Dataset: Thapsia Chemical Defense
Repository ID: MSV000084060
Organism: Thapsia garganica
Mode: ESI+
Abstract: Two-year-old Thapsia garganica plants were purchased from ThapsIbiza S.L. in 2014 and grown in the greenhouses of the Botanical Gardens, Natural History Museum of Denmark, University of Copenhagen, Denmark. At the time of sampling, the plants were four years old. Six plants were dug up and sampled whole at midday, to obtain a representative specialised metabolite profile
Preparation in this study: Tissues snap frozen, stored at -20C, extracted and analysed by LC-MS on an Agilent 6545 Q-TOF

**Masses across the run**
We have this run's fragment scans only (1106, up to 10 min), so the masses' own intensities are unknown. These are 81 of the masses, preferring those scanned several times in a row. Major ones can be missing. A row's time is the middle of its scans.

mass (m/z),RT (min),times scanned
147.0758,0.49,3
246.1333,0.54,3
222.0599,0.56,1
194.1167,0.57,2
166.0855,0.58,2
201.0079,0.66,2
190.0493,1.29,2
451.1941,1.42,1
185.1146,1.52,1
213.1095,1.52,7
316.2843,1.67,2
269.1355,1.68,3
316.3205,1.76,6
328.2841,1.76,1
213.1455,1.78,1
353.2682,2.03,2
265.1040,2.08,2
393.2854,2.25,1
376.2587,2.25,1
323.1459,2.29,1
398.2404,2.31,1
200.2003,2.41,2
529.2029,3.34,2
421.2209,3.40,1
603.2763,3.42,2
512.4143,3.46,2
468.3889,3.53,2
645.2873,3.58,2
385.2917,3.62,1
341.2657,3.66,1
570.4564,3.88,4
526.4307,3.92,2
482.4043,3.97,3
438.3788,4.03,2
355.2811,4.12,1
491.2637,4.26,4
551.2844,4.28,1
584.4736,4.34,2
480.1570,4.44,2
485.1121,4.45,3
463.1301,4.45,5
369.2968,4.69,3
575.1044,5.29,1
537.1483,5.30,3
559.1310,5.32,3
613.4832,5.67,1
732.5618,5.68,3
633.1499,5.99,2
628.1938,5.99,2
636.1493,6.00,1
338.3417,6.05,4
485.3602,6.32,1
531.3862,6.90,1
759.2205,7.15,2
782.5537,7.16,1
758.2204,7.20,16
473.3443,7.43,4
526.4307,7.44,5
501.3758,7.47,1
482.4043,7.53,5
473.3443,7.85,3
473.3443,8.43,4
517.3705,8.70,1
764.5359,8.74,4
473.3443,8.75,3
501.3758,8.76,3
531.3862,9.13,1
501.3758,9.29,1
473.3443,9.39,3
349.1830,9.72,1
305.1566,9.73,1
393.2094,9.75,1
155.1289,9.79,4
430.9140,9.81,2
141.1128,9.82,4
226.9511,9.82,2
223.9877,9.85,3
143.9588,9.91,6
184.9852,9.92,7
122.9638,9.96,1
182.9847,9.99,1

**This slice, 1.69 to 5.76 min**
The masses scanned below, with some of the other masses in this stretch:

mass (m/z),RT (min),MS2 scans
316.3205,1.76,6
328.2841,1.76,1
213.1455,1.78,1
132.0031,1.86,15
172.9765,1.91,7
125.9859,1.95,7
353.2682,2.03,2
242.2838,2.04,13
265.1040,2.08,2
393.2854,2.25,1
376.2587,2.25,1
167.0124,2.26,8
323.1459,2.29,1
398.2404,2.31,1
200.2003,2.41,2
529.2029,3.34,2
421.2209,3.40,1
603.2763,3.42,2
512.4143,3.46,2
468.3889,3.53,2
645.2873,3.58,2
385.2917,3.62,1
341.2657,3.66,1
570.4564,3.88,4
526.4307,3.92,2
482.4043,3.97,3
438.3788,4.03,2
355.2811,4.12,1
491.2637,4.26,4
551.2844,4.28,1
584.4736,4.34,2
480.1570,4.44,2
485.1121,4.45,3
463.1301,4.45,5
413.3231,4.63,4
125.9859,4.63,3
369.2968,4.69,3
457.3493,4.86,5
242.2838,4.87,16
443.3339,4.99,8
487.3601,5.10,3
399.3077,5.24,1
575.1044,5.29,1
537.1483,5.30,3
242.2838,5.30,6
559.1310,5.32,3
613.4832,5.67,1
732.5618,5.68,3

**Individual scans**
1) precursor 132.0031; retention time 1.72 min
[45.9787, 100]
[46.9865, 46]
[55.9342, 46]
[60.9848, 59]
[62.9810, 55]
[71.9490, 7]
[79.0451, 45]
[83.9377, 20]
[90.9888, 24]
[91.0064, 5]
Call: Reads as inorganic or metal-containing ion. This scan alone may not settle the call. Estimated probability 0.75.

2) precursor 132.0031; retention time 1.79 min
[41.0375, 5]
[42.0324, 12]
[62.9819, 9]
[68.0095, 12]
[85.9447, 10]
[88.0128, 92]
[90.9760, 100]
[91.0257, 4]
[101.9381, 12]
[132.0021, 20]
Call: Reads as salt cluster ion (C3H4NO2Na2+). This scan alone may not settle the call. Estimated probability 0.95.

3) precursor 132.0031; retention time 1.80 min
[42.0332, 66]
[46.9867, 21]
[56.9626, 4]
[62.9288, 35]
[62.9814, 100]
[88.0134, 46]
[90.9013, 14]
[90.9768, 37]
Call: Reads as inorganic or metal-containing ion. Estimated probability 0.80.

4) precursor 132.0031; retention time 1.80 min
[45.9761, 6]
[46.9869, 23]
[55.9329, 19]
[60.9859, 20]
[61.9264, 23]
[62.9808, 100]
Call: Reads as inorganic or metal-containing ion. Estimated probability 0.80.

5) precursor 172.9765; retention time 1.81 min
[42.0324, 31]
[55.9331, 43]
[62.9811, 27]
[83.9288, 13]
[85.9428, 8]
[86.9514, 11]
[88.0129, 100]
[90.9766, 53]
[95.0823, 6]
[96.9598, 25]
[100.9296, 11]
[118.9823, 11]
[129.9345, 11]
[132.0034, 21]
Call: Reads as inorganic or metal-containing ion. Estimated probability 0.80.

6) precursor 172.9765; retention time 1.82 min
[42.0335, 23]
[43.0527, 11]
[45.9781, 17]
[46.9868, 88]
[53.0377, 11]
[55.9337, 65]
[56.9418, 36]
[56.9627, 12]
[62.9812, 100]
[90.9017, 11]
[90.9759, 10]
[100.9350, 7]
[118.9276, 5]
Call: Reads as inorganic or metal-containing ion. Estimated probability 0.80.

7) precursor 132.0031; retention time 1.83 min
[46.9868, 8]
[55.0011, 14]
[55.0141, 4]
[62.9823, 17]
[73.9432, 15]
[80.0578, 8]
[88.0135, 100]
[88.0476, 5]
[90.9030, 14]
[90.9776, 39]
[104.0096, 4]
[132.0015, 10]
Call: Reads as salt cluster ion (C3H4NO2Na2+). This scan alone may not settle the call. Estimated probability 0.94.

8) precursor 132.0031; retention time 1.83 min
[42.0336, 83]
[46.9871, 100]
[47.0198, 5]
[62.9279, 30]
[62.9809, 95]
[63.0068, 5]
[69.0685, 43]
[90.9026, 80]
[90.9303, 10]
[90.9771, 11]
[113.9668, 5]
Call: Reads as inorganic or metal-containing ion. Estimated probability 0.80.

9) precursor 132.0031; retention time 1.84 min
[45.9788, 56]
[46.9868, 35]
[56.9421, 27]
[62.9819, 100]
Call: Reads as inorganic or metal-containing ion. Estimated probability 0.80.

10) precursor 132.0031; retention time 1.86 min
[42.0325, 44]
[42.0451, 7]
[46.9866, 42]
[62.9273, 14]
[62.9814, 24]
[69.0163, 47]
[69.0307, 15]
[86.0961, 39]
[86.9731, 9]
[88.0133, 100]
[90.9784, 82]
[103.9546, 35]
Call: Reads as salt cluster ion (C3H4NO2Na2+). This scan alone may not settle the call. Estimated probability 0.95.

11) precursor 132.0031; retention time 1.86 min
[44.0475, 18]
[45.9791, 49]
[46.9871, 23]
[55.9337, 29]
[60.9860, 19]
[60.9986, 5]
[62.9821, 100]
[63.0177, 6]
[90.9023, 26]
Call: Reads as inorganic or metal-containing ion. Estimated probability 0.80.

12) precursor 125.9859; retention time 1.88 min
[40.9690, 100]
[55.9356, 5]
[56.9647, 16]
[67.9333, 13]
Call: Reads as inorganic or metal-containing ion. Estimated probability 0.80.

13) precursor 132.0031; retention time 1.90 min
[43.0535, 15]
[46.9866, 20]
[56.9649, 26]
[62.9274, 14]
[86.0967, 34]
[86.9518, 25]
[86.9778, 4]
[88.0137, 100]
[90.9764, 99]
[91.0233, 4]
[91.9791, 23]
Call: Reads as salt cluster ion (C3H4NO2Na2+). Estimated probability 0.96.

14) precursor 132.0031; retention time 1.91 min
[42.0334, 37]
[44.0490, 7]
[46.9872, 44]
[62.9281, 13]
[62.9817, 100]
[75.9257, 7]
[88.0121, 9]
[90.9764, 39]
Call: Reads as inorganic or metal-containing ion. Estimated probability 0.80.

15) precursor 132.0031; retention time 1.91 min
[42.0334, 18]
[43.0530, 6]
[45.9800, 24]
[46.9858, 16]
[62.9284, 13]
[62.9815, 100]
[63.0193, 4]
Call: Reads as inorganic or metal-containing ion. Estimated probability 0.80.

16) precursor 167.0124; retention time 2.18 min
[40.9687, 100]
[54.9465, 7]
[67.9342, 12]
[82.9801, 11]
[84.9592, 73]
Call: Reads as inorganic or metal-containing ion. Estimated probability 0.80.

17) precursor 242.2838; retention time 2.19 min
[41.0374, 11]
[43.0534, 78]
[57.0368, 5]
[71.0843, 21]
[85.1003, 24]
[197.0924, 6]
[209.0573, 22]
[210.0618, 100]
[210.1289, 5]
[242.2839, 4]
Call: Ion formula C16H36N+; adduct and structure open. Estimated probability 0.99. Class: Organonitrogen compounds.

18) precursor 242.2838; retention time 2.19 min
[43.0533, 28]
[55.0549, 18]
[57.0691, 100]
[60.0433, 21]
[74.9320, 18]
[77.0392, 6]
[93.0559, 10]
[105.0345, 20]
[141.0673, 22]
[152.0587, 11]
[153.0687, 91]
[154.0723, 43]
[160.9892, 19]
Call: Ion formula C16H36N+; adduct and structure open. Some main peaks are unassigned, so the spectrum may be mixed.

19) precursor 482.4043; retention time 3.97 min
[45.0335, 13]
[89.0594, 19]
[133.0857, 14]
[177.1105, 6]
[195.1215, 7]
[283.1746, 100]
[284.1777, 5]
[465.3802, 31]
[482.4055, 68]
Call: C25H56NO7+; most likely C25H52O7 as [M+NH4]+. No structure assigned. Estimated probability 0.92. Class: Organooxygen compounds.
Candidates for C25H52O7 [M+NH4]+, with the chance of each: CCCCCCCCCCCCCOCCOCCOCCOCCOCCOCCO: 0.20; CCCCCCCCCCCC(C)OCCOCCOCCOCCOCCOCCO (in silico): 0.10; something else: 0.70

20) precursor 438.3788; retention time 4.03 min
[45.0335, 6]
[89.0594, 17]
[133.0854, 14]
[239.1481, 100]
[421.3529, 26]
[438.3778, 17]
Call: C23H52NO6+; most likely C23H48O6 as [M+NH4]+. No structure assigned. Estimated probability 0.96. Class: Organooxygen compounds.
Candidates for C23H48O6 [M+NH4]+, with the chance of each: 2-[2-[2-[2-(2-tridecoxyethoxy)ethoxy]ethoxy]ethoxy]ethanol, CCCCCCCCCCCCCOCCOCCOCCOCCOCCO: 0.20; CCCCCCCCCCCC(C)OCCOCCOCCOCCOCCO (in silico): 0.08; CC(C)CC(C)CCCC(C)CCOCCOCCOCCOCCOCCO: 0.03; something else: 0.69

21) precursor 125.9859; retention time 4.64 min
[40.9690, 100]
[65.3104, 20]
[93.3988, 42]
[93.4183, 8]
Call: Reads as inorganic or metal-containing ion. This scan alone may not settle the call. Estimated probability 0.67.

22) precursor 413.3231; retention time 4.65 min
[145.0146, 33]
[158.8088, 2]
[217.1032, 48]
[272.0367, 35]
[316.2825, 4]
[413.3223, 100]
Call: Tentative composition C22H46NaO5+. This scan alone may not settle the call.

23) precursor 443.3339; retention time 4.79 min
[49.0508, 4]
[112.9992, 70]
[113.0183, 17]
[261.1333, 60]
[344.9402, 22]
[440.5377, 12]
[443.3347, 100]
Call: Tentative composition C23H48NaO6+. This scan alone may not settle the call.

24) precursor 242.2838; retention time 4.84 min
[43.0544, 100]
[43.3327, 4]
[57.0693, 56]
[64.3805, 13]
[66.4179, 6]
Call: Ion formula C16H36N+; adduct and structure open. Estimated probability 1.00. Class: Organonitrogen compounds.

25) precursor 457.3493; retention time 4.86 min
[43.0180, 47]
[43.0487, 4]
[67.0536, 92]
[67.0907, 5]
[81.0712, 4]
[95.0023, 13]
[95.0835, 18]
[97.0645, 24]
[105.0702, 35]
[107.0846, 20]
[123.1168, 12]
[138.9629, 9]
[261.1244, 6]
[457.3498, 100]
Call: Tentative composition C26H49O6+. This scan alone may not settle the call. Estimated probability 0.54.
Candidates for C26H48O6 [M+H]+, with the chance of each: CC(C)CCCCCCCOC(=O)OC1CCC(OC(=O)OCCCCCC(C)C)CC1: 0.11; CC(C)CCCCCCCCOC(=O)OC1CCC(OC(=O)OCCCCC(C)C)CC1: 0.03; CC(C)CCCCCCOC(=O)OC1CCC(OC(=O)OCCCCCCC(C)C)CC1: 0.03; something else: 0.83

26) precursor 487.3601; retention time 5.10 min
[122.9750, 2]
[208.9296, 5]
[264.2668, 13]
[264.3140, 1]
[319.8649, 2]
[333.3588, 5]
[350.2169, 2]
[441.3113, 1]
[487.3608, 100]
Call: Tentative composition C25H52NaO7+. This scan alone may not settle the call.

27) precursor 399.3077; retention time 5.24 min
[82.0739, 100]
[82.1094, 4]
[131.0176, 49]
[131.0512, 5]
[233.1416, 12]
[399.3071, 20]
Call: Tentative composition C21H44NaO5+. This scan alone may not settle the call.

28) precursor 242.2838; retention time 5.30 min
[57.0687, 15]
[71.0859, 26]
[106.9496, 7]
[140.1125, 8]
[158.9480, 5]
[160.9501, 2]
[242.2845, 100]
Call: Ion formula C16H36N+; adduct and structure open. Estimated probability 0.98. Class: Organonitrogen compounds. This scan alone may not settle the call.

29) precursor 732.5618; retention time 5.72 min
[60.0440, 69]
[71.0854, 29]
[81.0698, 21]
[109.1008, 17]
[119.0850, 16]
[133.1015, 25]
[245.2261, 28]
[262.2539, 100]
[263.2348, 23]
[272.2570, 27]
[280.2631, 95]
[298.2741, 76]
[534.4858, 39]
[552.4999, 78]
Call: C40H78NO10+; most likely C40H77NO10 as [M+H]+. No structure assigned. Estimated probability 0.95. Class: Sphingolipids.

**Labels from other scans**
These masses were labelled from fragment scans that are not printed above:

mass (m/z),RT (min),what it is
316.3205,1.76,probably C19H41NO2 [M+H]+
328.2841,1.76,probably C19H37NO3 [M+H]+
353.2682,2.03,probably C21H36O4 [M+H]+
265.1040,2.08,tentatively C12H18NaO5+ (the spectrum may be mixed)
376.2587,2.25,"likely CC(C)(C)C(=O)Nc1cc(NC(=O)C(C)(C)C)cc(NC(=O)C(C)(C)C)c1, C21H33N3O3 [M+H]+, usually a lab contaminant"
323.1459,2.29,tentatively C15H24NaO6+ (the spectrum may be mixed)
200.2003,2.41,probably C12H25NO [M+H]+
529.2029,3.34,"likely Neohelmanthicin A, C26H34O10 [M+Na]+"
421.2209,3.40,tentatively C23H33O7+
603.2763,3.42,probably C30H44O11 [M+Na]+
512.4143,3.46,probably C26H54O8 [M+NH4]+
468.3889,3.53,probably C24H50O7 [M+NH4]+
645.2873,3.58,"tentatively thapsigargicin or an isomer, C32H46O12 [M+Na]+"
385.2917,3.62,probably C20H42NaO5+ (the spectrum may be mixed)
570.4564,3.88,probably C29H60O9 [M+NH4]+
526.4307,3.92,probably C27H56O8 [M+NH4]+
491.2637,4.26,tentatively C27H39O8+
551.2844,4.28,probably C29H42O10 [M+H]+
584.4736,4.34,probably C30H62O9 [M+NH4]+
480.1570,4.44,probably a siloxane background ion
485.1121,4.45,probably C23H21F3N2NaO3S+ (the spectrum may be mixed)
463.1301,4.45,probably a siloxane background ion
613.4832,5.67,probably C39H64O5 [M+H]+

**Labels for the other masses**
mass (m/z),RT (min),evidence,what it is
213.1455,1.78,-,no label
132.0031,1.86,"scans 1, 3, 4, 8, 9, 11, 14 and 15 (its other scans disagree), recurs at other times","probably an inorganic or metal-containing ion (perhaps background, or a peak's tail)"
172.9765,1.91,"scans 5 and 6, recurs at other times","probably an inorganic or metal-containing ion (perhaps background, or a peak's tail)"
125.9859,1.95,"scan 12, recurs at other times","probably an inorganic or metal-containing ion (perhaps background, or a peak's tail)"
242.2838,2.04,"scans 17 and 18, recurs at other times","C16H36N+ (perhaps background, or a peak's tail)"
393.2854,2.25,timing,"probably [M+NH4]+ of the molecule that gives 376.2587 (C21H33N3O3), usually a lab contaminant"
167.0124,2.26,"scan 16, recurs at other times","probably an inorganic or metal-containing ion (perhaps background, or a peak's tail)"
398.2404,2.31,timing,"probably [M+Na]+ of the molecule that gives 376.2587 (C21H33N3O3), usually a lab contaminant"
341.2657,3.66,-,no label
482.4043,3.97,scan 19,probably C25H52O7 [M+NH4]+
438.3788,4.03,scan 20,probably C23H48O6 [M+NH4]+
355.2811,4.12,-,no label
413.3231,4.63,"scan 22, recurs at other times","tentatively C22H46NaO5+ (perhaps background, or a peak's tail)"
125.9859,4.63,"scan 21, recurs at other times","probably an inorganic or metal-containing ion (perhaps background, or a peak's tail)"
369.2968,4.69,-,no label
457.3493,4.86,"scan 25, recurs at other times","tentatively C26H49O6+ (perhaps background, or a peak's tail)"
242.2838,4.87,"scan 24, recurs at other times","C16H36N+ (perhaps background, or a peak's tail)"
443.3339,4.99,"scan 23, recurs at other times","tentatively C23H48NaO6+ (perhaps background, or a peak's tail)"
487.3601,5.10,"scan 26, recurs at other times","tentatively C25H52NaO7+ (perhaps background, or a peak's tail)"
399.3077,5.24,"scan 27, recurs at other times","tentatively C21H44NaO5+ (perhaps background, or a peak's tail)"
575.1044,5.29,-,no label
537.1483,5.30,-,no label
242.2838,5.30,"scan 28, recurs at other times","probably C16H36N+ (perhaps background, or a peak's tail)"
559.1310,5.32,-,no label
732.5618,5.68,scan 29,probably C40H77NO10 [M+H]+

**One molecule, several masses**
- At 2.25 min, 3 masses probably come from one molecule, likely CC(C)(C)C(=O)Nc1cc(NC(=O)C(C)(C)C)cc(NC(=O)C(C)(C)C)c1 (C21H33N3O3), usually a lab contaminant: 376.2587 [M+H]+, 398.2404 [M+Na]+ and 393.2854 [M+NH4]+.